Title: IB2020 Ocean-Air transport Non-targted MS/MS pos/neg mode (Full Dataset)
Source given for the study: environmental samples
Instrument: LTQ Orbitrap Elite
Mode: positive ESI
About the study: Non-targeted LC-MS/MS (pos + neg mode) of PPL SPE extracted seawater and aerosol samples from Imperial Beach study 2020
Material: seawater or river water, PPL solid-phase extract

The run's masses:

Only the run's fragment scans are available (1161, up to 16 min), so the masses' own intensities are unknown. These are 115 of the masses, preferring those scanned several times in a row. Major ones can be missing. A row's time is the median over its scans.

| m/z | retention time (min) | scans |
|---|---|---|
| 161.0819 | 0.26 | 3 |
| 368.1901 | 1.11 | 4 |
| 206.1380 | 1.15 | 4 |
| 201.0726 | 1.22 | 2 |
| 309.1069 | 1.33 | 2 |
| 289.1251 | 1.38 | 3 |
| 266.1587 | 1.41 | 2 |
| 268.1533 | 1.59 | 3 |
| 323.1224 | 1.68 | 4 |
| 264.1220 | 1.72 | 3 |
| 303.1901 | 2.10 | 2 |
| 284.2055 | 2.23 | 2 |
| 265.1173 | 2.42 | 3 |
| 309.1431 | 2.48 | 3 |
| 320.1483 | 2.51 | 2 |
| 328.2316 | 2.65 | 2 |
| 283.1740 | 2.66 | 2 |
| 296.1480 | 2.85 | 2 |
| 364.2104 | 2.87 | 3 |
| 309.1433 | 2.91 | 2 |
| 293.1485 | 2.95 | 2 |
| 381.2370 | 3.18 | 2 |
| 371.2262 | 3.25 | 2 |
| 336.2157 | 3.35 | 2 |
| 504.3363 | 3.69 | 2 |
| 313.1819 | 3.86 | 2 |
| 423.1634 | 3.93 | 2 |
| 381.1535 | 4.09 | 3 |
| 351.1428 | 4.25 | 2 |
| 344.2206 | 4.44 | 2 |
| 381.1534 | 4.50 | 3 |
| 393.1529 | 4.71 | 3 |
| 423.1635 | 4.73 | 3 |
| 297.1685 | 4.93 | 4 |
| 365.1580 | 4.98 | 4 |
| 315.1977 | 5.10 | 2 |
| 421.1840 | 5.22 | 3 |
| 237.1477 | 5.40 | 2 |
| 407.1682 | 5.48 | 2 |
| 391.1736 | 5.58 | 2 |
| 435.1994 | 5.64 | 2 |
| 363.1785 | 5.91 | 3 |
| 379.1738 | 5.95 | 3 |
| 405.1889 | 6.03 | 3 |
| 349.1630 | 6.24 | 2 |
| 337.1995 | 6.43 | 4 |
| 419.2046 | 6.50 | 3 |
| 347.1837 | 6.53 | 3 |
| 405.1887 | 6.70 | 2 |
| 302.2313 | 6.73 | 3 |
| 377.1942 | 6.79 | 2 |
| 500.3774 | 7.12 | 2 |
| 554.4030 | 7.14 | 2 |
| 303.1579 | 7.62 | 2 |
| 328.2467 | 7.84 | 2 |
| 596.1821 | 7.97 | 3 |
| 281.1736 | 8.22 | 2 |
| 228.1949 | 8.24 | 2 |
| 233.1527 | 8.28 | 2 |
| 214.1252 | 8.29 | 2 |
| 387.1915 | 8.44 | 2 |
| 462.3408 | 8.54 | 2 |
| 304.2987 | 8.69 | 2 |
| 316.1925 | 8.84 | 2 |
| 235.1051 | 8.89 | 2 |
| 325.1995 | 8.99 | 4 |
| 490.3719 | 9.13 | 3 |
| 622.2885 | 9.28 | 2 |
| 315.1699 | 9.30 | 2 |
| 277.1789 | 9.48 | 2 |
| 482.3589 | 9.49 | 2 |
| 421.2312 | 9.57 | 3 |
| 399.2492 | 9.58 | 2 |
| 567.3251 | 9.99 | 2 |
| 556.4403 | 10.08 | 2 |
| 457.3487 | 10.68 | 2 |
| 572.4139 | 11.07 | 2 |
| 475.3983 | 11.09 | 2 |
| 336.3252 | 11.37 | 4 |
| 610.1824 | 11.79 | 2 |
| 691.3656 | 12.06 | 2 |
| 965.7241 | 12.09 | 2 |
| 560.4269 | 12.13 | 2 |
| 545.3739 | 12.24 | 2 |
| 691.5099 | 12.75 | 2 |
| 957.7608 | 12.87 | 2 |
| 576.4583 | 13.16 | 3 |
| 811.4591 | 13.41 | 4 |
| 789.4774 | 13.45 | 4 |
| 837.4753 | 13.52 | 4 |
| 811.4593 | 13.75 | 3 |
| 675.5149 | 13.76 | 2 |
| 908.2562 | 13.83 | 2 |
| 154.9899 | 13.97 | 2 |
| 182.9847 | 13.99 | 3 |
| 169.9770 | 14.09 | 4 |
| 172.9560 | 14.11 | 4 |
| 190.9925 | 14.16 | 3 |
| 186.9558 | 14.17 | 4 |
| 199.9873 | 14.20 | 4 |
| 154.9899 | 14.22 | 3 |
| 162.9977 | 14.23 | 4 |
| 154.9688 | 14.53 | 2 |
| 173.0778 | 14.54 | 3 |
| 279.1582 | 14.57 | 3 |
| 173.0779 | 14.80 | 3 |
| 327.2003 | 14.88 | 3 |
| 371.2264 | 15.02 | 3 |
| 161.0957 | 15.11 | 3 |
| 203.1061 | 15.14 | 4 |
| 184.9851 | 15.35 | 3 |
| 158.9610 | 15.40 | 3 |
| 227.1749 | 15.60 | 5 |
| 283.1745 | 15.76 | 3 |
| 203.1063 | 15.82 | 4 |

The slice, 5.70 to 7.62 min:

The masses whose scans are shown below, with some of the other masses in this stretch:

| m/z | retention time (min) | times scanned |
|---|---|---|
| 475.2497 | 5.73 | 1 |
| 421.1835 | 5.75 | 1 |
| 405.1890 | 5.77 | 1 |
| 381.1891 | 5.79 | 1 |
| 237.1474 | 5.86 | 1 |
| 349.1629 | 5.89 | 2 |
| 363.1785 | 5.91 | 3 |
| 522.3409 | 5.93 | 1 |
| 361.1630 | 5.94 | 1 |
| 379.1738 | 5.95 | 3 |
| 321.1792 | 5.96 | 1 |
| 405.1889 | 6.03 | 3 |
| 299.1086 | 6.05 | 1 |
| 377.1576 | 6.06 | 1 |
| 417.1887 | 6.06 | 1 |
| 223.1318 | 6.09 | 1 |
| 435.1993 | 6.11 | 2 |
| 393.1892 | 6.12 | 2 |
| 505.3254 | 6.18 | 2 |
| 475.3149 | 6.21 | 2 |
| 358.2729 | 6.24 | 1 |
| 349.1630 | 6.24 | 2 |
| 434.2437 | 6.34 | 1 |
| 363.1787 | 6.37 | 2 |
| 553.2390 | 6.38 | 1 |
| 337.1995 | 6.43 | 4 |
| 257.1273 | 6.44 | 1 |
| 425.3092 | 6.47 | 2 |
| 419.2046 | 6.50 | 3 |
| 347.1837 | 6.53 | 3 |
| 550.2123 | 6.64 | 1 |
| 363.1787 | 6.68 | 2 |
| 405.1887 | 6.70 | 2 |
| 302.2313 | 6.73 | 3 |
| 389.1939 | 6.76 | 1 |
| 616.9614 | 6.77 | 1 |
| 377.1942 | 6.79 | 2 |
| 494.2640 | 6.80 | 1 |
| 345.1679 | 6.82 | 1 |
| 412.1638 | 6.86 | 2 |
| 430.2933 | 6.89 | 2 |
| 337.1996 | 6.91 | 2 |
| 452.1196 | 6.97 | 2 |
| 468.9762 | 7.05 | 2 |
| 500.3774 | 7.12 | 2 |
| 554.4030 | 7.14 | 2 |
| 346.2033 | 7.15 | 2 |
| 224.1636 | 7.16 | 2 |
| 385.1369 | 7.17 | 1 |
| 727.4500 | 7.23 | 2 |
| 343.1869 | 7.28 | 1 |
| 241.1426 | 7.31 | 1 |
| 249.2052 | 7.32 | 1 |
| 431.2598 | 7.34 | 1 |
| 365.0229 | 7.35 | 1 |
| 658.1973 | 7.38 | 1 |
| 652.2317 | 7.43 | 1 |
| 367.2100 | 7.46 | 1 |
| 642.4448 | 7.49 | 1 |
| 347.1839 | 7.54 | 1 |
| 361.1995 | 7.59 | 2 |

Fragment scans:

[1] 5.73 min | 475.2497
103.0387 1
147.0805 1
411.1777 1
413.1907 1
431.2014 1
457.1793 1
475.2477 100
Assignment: Ion formula C21H40NaO10+; adduct and structure open. Another ion of the same compound would help confirm this.

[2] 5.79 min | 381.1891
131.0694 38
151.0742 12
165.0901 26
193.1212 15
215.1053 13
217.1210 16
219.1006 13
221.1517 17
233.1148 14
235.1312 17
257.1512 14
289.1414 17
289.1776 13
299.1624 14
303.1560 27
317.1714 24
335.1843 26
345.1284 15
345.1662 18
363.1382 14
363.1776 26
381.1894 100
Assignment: Ion C20H29O7+, likely [M+H]+ of C20H28O7; structure open. Estimated probability 0.91.
Peak formulas, by exact mass: 131.0694 = C6H11O3+; 151.0742 = C9H11O2+; 165.0901 = C10H13O2+; 193.1212 = C12H17O2+; 215.1053 = C14H15O2+; 217.1210 = C14H17O2+; 219.1006 = C13H15O3+; 221.1517 = C14H21O2+; 235.1312 = C14H19O3+; 257.1512 = C17H21O2+; 289.1414 = C17H21O4+; 289.1776 = C18H25O3+; 299.1624 = C19H23O3+; 335.1843 = C19H27O5+; 363.1776 = C20H27O6+; 381.1894 = C20H29O7+ precursor

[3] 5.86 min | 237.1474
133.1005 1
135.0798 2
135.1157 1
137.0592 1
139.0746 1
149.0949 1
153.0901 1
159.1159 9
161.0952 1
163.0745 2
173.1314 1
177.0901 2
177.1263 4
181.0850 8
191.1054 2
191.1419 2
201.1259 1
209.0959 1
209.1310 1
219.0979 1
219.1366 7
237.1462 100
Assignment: Ion C14H21O3+, likely [M+H]+ of C14H20O3; structure open. Estimated probability 0.94.
Peak formulas, by exact mass: 133.1005 = C10H13+; 135.0798 = C9H11O+; 135.1157 = C10H15+; 137.0592 = C8H9O2+; 139.0746 = C8H11O2+; 149.0949 = C10H13O+; 153.0901 = C9H13O2+; 159.1159 = C12H15+; 161.0952 = C11H13O+; 163.0745 = C10H11O2+; 173.1314 = C13H17+; 177.0901 = C11H13O2+; 177.1263 = C12H17O+; 181.0850 = C10H13O3+; 191.1054 = C12H15O2+; 191.1419 = C13H19O+; 201.1259 = C14H17O+; 219.1366 = C14H19O2+; 237.1462 = C14H21O3+ precursor

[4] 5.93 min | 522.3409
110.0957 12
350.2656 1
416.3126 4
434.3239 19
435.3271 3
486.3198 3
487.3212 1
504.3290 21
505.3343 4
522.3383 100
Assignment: Ion formula probably C29H48NO7+. Estimated probability 0.70.
Peak formulas, by exact mass: 110.0957 = C7H12N+; 416.3126 = C26H42NO3+; 434.3239 = C26H44NO4+; 486.3198 = C29H44NO5+; 504.3290 = C29H46NO6+; 522.3383 = C29H48NO7+ precursor

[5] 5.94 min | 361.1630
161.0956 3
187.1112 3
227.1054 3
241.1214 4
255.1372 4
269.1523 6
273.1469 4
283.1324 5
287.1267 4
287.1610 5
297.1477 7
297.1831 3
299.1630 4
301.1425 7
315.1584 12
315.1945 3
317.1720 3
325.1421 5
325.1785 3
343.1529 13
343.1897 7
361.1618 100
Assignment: Ion formula C20H25O6+; adduct and structure open. Estimated probability 0.99.
Peak formulas, by exact mass: 161.0956 = C11H13O+; 187.1112 = C13H15O+; 227.1054 = C15H15O2+; 241.1214 = C16H17O2+; 255.1372 = C17H19O2+; 269.1523 = C18H21O2+; 273.1469 = C17H21O3+; 287.1267 = C17H19O4+; 297.1477 = C19H21O3+; 299.1630 = C19H23O3+; 301.1425 = C18H21O4+; 315.1584 = C19H23O4+; 317.1720 = C19H25O4+; 325.1421 = C20H21O4+; 343.1529 = C20H23O5+; 361.1618 = C20H25O6+ precursor

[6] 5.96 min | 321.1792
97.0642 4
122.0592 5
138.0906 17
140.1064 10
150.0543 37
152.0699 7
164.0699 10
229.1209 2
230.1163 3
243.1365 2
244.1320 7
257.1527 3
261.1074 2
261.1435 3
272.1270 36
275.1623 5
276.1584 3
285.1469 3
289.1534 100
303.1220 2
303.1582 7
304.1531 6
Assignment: Ion formula C17H25N2O4+; adduct and structure open. Estimated probability 0.99.
Peak formulas, by exact mass: 122.0592 = C7H8NO+; 138.0906 = C8H12NO+; 140.1064 = C8H14NO+; 150.0543 = C8H8NO2+; 152.0699 = C8H10NO2+; 164.0699 = C9H10NO2+; 244.1320 = C15H18NO2+; 272.1270 = C16H18NO3+; 289.1534 = C16H21N2O3+; 304.1531 = C17H22NO4+

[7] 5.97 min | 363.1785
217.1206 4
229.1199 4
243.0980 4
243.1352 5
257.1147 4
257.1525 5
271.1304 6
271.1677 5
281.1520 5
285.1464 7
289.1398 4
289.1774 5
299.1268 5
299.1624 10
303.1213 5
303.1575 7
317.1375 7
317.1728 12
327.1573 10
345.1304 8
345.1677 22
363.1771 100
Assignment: Ion C20H27O6+, likely [M+H]+ of C20H26O6; structure open. Estimated probability 0.95.
Peak formulas, by exact mass: 217.1206 = C14H17O2+; 257.1147 = C16H17O3+; 257.1525 = C17H21O2+; 271.1304 = C17H19O3+; 271.1677 = C18H23O2+; 281.1520 = C19H21O2+; 285.1464 = C18H21O3+; 289.1774 = C18H25O3+; 299.1268 = C18H19O4+; 299.1624 = C19H23O3+; 303.1213 = C17H19O5+; 303.1575 = C18H23O4+; 317.1375 = C18H21O5+; 317.1728 = C19H25O4+; 327.1573 = C20H23O4+; 345.1677 = C20H25O5+; 363.1771 = C20H27O6+ precursor

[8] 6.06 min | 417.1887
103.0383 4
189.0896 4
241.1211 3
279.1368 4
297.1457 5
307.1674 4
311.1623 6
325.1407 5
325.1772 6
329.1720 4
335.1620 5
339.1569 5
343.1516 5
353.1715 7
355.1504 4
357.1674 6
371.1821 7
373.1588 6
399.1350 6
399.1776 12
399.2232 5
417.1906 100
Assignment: Ion formula probably C23H29O7+. Estimated probability 0.65.
Peak formulas, by exact mass: 103.0383 = C4H7O3+; 189.0896 = C12H13O2+; 241.1211 = C16H17O2+; 279.1368 = C19H19O2+; 297.1457 = C19H21O3+; 307.1674 = C21H23O2+; 311.1623 = C20H23O3+; 325.1407 = C20H21O4+; 325.1772 = C21H25O3+; 329.1720 = C20H25O4+; 335.1620 = C22H23O3+; 339.1569 = C21H23O4+; 343.1516 = C20H23O5+; 353.1715 = C22H25O4+; 357.1674 = C21H25O5+; 371.1821 = C22H27O5+; 399.1776 = C23H27O6+; 417.1906 = C23H29O7+ precursor

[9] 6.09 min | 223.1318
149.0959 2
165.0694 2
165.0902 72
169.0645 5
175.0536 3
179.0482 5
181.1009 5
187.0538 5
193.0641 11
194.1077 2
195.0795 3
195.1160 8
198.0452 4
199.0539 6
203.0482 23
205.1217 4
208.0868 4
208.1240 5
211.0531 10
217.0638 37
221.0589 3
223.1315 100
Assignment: Ion C13H19O3+, likely [M+H]+ of C13H18O3; structure open.

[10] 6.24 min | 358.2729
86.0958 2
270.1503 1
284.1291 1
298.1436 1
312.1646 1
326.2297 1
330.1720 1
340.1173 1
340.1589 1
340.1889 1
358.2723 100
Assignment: Ion formula probably C23H36NO2+.

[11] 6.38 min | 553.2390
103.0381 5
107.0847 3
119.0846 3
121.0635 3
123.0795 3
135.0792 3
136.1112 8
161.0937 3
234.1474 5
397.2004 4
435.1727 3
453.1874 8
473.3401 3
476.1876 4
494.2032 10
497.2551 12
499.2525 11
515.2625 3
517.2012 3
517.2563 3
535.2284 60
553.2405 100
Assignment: Ion formula probably C29H38NaO9+. Estimated probability 0.53.
Peak formulas, by exact mass: 103.0381 = C4H7O3+; 107.0847 = C8H11+; 119.0846 = C9H11+; 121.0635 = C8H9O+; 123.0795 = C8H11O+; 135.0792 = C9H11O+; 161.0937 = C9H14NaO+; 535.2284 = C29H36NaO8+; 553.2405 = C29H38NaO9+ precursor

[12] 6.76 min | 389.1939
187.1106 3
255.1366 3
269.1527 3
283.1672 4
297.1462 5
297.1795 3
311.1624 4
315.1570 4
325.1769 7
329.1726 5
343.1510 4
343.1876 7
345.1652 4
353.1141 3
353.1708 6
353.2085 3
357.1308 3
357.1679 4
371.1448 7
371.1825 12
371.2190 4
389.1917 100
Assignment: Ion formula C22H29O6+; adduct and structure open. Estimated probability 1.00.
Peak formulas, by exact mass: 187.1106 = C13H15O+; 255.1366 = C17H19O2+; 269.1527 = C18H21O2+; 283.1672 = C19H23O2+; 297.1462 = C19H21O3+; 311.1624 = C20H23O3+; 315.1570 = C19H23O4+; 325.1769 = C21H25O3+; 329.1726 = C20H25O4+; 343.1510 = C20H23O5+; 343.1876 = C21H27O4+; 357.1679 = C21H25O5+; 371.1825 = C22H27O5+; 389.1917 = C22H29O6+ precursor

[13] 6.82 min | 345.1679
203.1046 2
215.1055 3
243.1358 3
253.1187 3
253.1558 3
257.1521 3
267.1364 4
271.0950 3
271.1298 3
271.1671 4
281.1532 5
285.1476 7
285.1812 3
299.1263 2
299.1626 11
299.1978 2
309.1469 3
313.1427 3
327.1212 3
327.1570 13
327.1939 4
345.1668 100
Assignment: Ion formula C20H25O5+; adduct and structure open. Estimated probability 0.99.
Peak formulas, by exact mass: 203.1046 = C13H15O2+; 215.1055 = C14H15O2+; 243.1358 = C16H19O2+; 257.1521 = C17H21O2+; 267.1364 = C18H19O2+; 271.0950 = C16H15O4+; 271.1671 = C18H23O2+; 285.1476 = C18H21O3+; 299.1263 = C18H19O4+; 299.1626 = C19H23O3+; 309.1469 = C20H21O3+; 313.1427 = C19H21O4+; 327.1570 = C20H23O4+; 345.1668 = C20H25O5+ precursor

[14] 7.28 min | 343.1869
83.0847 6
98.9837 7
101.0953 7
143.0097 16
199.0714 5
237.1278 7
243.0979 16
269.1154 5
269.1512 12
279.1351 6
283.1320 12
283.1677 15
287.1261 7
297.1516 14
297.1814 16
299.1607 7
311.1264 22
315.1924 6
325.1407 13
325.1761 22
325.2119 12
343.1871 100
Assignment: Tentatively bis(2-butoxyethyl) 2-hydroxyethyl phosphate, CCCCOCCOP(=O)(OCCO)OCCOCCCC or a related isomer (C14H31O7P, [M+H]+).

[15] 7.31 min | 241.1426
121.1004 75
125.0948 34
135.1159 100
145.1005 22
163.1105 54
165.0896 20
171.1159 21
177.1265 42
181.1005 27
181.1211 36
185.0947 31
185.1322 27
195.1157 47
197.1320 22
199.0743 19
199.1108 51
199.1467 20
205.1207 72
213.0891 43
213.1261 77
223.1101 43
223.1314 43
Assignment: Ion C13H21O4+, likely [M+H]+ of C13H20O4; structure open. Estimated probability 0.86.
Peak formulas, by exact mass: 121.1004 = C9H13+; 125.0948 = C8H13O+; 135.1159 = C10H15+; 145.1005 = C11H13+; 163.1105 = C11H15O+; 165.0896 = C10H13O2+; 177.1265 = C12H17O+; 181.1211 = C11H17O2+; 205.1207 = C13H17O2+; 223.1314 = C13H19O3+

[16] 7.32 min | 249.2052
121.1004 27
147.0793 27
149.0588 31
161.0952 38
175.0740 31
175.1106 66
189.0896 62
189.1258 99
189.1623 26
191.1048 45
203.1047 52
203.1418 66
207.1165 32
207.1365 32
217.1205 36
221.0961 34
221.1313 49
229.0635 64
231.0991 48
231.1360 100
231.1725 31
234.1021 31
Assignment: Ion formula probably C13H29O4+. This spectrum alone may not be enough to confirm it.

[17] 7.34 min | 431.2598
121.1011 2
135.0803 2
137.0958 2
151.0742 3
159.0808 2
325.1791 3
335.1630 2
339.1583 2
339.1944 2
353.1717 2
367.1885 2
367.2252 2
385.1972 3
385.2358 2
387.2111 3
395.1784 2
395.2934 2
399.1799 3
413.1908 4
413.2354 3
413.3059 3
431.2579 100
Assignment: Ion formula C20H40NaO8+; adduct and structure open. Another ion of the same compound would help confirm this.

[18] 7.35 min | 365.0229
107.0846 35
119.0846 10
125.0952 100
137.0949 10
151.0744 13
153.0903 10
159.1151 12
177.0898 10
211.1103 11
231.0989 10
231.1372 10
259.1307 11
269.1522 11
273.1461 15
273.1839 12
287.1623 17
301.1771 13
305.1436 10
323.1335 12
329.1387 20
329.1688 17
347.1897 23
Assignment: Tentative formulas, best first: C14H14BrN4O3+, score 0.09. Low-mass fragments fit 153.0903 C9H13O2+, 137.0949 C9H13O+, 125.0952 C8H13O+, 119.0846 C9H11+, 107.0846 C8H11+.

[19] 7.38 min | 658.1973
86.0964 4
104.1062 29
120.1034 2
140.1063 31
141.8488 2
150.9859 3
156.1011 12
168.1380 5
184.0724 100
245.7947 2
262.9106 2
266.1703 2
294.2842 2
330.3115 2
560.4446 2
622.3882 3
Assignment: Tentative formulas, best first: C28H36NO17+, score 0.27. Low-mass fragments fit 156.1011 C8H14NO2+, 140.1063 C8H14NO+, 104.1062 C5H14NO+.

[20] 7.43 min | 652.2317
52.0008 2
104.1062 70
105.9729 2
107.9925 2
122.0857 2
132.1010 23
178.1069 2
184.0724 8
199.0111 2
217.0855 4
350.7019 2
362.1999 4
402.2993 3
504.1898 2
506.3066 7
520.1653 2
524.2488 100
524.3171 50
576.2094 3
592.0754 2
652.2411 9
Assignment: Low-mass fragments fit 132.1010 C6H14NO2+, 104.1062 C5H14NO+.

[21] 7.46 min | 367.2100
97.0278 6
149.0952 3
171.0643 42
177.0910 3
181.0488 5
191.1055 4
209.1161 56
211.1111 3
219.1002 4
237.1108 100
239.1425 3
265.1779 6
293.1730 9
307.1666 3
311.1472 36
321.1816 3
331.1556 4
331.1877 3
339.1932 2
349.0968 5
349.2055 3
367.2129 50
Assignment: Ion formula probably C20H31O6+. Estimated probability 0.71.
Peak formulas, by exact mass: 97.0278 = C5H5O2+; 171.0643 = C8H11O4+; 181.0488 = C9H9O4+; 209.1161 = C12H17O3+; 219.1002 = C13H15O3+; 237.1108 = C13H17O4+; 265.1779 = C16H25O3+; 293.1730 = C17H25O4+; 311.1472 = C16H23O6+; 367.2129 = C20H31O6+ precursor

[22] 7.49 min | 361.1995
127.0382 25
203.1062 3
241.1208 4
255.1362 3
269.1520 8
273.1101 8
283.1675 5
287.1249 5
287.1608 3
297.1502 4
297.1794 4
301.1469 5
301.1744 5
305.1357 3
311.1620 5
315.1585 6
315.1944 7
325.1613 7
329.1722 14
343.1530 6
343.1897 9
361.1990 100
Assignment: Ion formula C21H29O5+; adduct and structure open. Estimated probability 0.99.
Peak formulas, by exact mass: 127.0382 = C6H7O3+; 203.1062 = C13H15O2+; 241.1208 = C16H17O2+; 255.1362 = C17H19O2+; 269.1520 = C18H21O2+; 273.1101 = C16H17O4+; 283.1675 = C19H23O2+; 305.1357 = C17H21O5+; 311.1620 = C20H23O3+; 315.1944 = C20H27O3+; 329.1722 = C20H25O4+; 361.1990 = C21H29O5+ precursor

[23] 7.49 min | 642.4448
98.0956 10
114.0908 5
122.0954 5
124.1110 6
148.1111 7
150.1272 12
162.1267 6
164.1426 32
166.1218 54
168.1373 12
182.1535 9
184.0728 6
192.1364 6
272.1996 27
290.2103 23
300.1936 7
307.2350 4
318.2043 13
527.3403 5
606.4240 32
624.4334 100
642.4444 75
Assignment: Ion formula probably C37H60N3O6+. Estimated probability 0.80.
Peak formulas, by exact mass: 98.0956 = C6H12N+; 114.0908 = C6H12NO+; 122.0954 = C8H12N+; 124.1110 = C8H14N+; 148.1111 = C10H14N+; 150.1272 = C10H16N+; 162.1267 = C11H16N+; 164.1426 = C11H18N+; 166.1218 = C10H16NO+; 168.1373 = C10H18NO+; 182.1535 = C11H20NO+; 192.1364 = C12H18NO+; 272.1996 = C18H26NO+; 290.2103 = C18H28NO2+; 300.1936 = C19H26NO2+; 318.2043 = C19H28NO3+; 606.4240 = C37H56N3O4+; 624.4334 = C37H58N3O5+; 642.4444 = C37H60N3O6+ precursor

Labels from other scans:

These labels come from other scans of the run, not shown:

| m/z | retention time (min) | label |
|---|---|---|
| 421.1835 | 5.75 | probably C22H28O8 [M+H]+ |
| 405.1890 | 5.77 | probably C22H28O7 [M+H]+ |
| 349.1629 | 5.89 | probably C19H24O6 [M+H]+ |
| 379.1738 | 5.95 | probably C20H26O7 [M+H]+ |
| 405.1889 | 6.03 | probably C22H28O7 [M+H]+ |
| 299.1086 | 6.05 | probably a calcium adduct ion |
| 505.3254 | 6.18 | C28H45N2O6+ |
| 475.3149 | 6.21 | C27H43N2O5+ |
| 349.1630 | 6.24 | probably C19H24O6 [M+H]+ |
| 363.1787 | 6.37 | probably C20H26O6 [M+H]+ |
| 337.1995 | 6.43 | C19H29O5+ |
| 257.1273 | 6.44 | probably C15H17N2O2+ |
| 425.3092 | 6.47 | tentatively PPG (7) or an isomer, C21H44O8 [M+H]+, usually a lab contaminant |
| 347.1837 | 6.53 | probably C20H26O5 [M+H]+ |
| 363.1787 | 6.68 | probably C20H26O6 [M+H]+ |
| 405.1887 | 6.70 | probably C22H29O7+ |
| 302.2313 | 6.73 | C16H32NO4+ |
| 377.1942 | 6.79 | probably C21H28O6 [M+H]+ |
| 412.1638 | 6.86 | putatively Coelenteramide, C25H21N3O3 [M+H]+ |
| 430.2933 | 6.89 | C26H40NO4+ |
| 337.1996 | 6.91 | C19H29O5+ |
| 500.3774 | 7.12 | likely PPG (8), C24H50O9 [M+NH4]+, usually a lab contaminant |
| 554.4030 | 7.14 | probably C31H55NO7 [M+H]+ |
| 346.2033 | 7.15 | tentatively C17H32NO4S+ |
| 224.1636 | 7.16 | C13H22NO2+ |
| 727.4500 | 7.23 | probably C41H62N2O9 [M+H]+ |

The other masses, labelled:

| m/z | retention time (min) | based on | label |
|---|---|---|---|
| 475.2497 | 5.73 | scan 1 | probably C21H40NaO10+ |
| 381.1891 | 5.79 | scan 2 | probably C20H28O7 [M+H]+ |
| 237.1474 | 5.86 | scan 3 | probably C14H20O3 [M+H]+ |
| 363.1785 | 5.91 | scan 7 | probably C20H26O6 [M+H]+ |
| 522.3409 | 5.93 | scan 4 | tentatively C29H48NO7+ |
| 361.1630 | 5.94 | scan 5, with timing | probably [M+H-H2O]+ of the molecule that gives 379.1738 (C20H26O7) |
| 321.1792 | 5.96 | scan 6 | C17H25N2O4+ |
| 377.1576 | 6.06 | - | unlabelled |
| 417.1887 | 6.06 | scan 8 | tentatively C23H29O7+ |
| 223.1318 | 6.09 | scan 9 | probably C13H18O3 [M+H]+ |
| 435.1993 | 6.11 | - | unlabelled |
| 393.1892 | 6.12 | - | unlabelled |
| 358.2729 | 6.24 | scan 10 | tentatively C23H36NO2+ |
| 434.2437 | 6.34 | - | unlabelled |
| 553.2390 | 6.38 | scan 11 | tentatively C29H38NaO9+ |
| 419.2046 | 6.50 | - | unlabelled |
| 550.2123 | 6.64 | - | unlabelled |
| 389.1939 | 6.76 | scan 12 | C22H29O6+ |
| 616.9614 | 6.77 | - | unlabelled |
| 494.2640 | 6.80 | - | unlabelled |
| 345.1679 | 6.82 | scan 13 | C20H25O5+ |
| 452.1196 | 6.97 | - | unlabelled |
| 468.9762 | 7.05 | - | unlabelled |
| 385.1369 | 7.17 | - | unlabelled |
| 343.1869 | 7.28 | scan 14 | tentatively bis(2-butoxyethyl) 2-hydroxyethyl phosphate or an isomer, C14H31O7P [M+H]+, usually a lab contaminant |
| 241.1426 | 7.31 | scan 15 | probably C13H20O4 [M+H]+ |
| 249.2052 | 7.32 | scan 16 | tentatively C13H29O4+ |
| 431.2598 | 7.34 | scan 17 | probably C20H40NaO8+ |
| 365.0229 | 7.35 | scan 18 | unlabelled |
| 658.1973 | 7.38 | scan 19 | unlabelled |
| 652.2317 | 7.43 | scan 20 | unlabelled |
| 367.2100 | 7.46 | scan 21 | tentatively C20H31O6+ |
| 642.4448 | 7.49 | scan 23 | tentatively C37H60N3O6+ |
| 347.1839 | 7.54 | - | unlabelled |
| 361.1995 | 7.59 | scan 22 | C21H29O5+ |

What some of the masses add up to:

- At 5.95 min, 2 masses probably come from one molecule, C20H26O7: 379.1738 [M+H]+ and 361.1630 [M+H-H2O]+.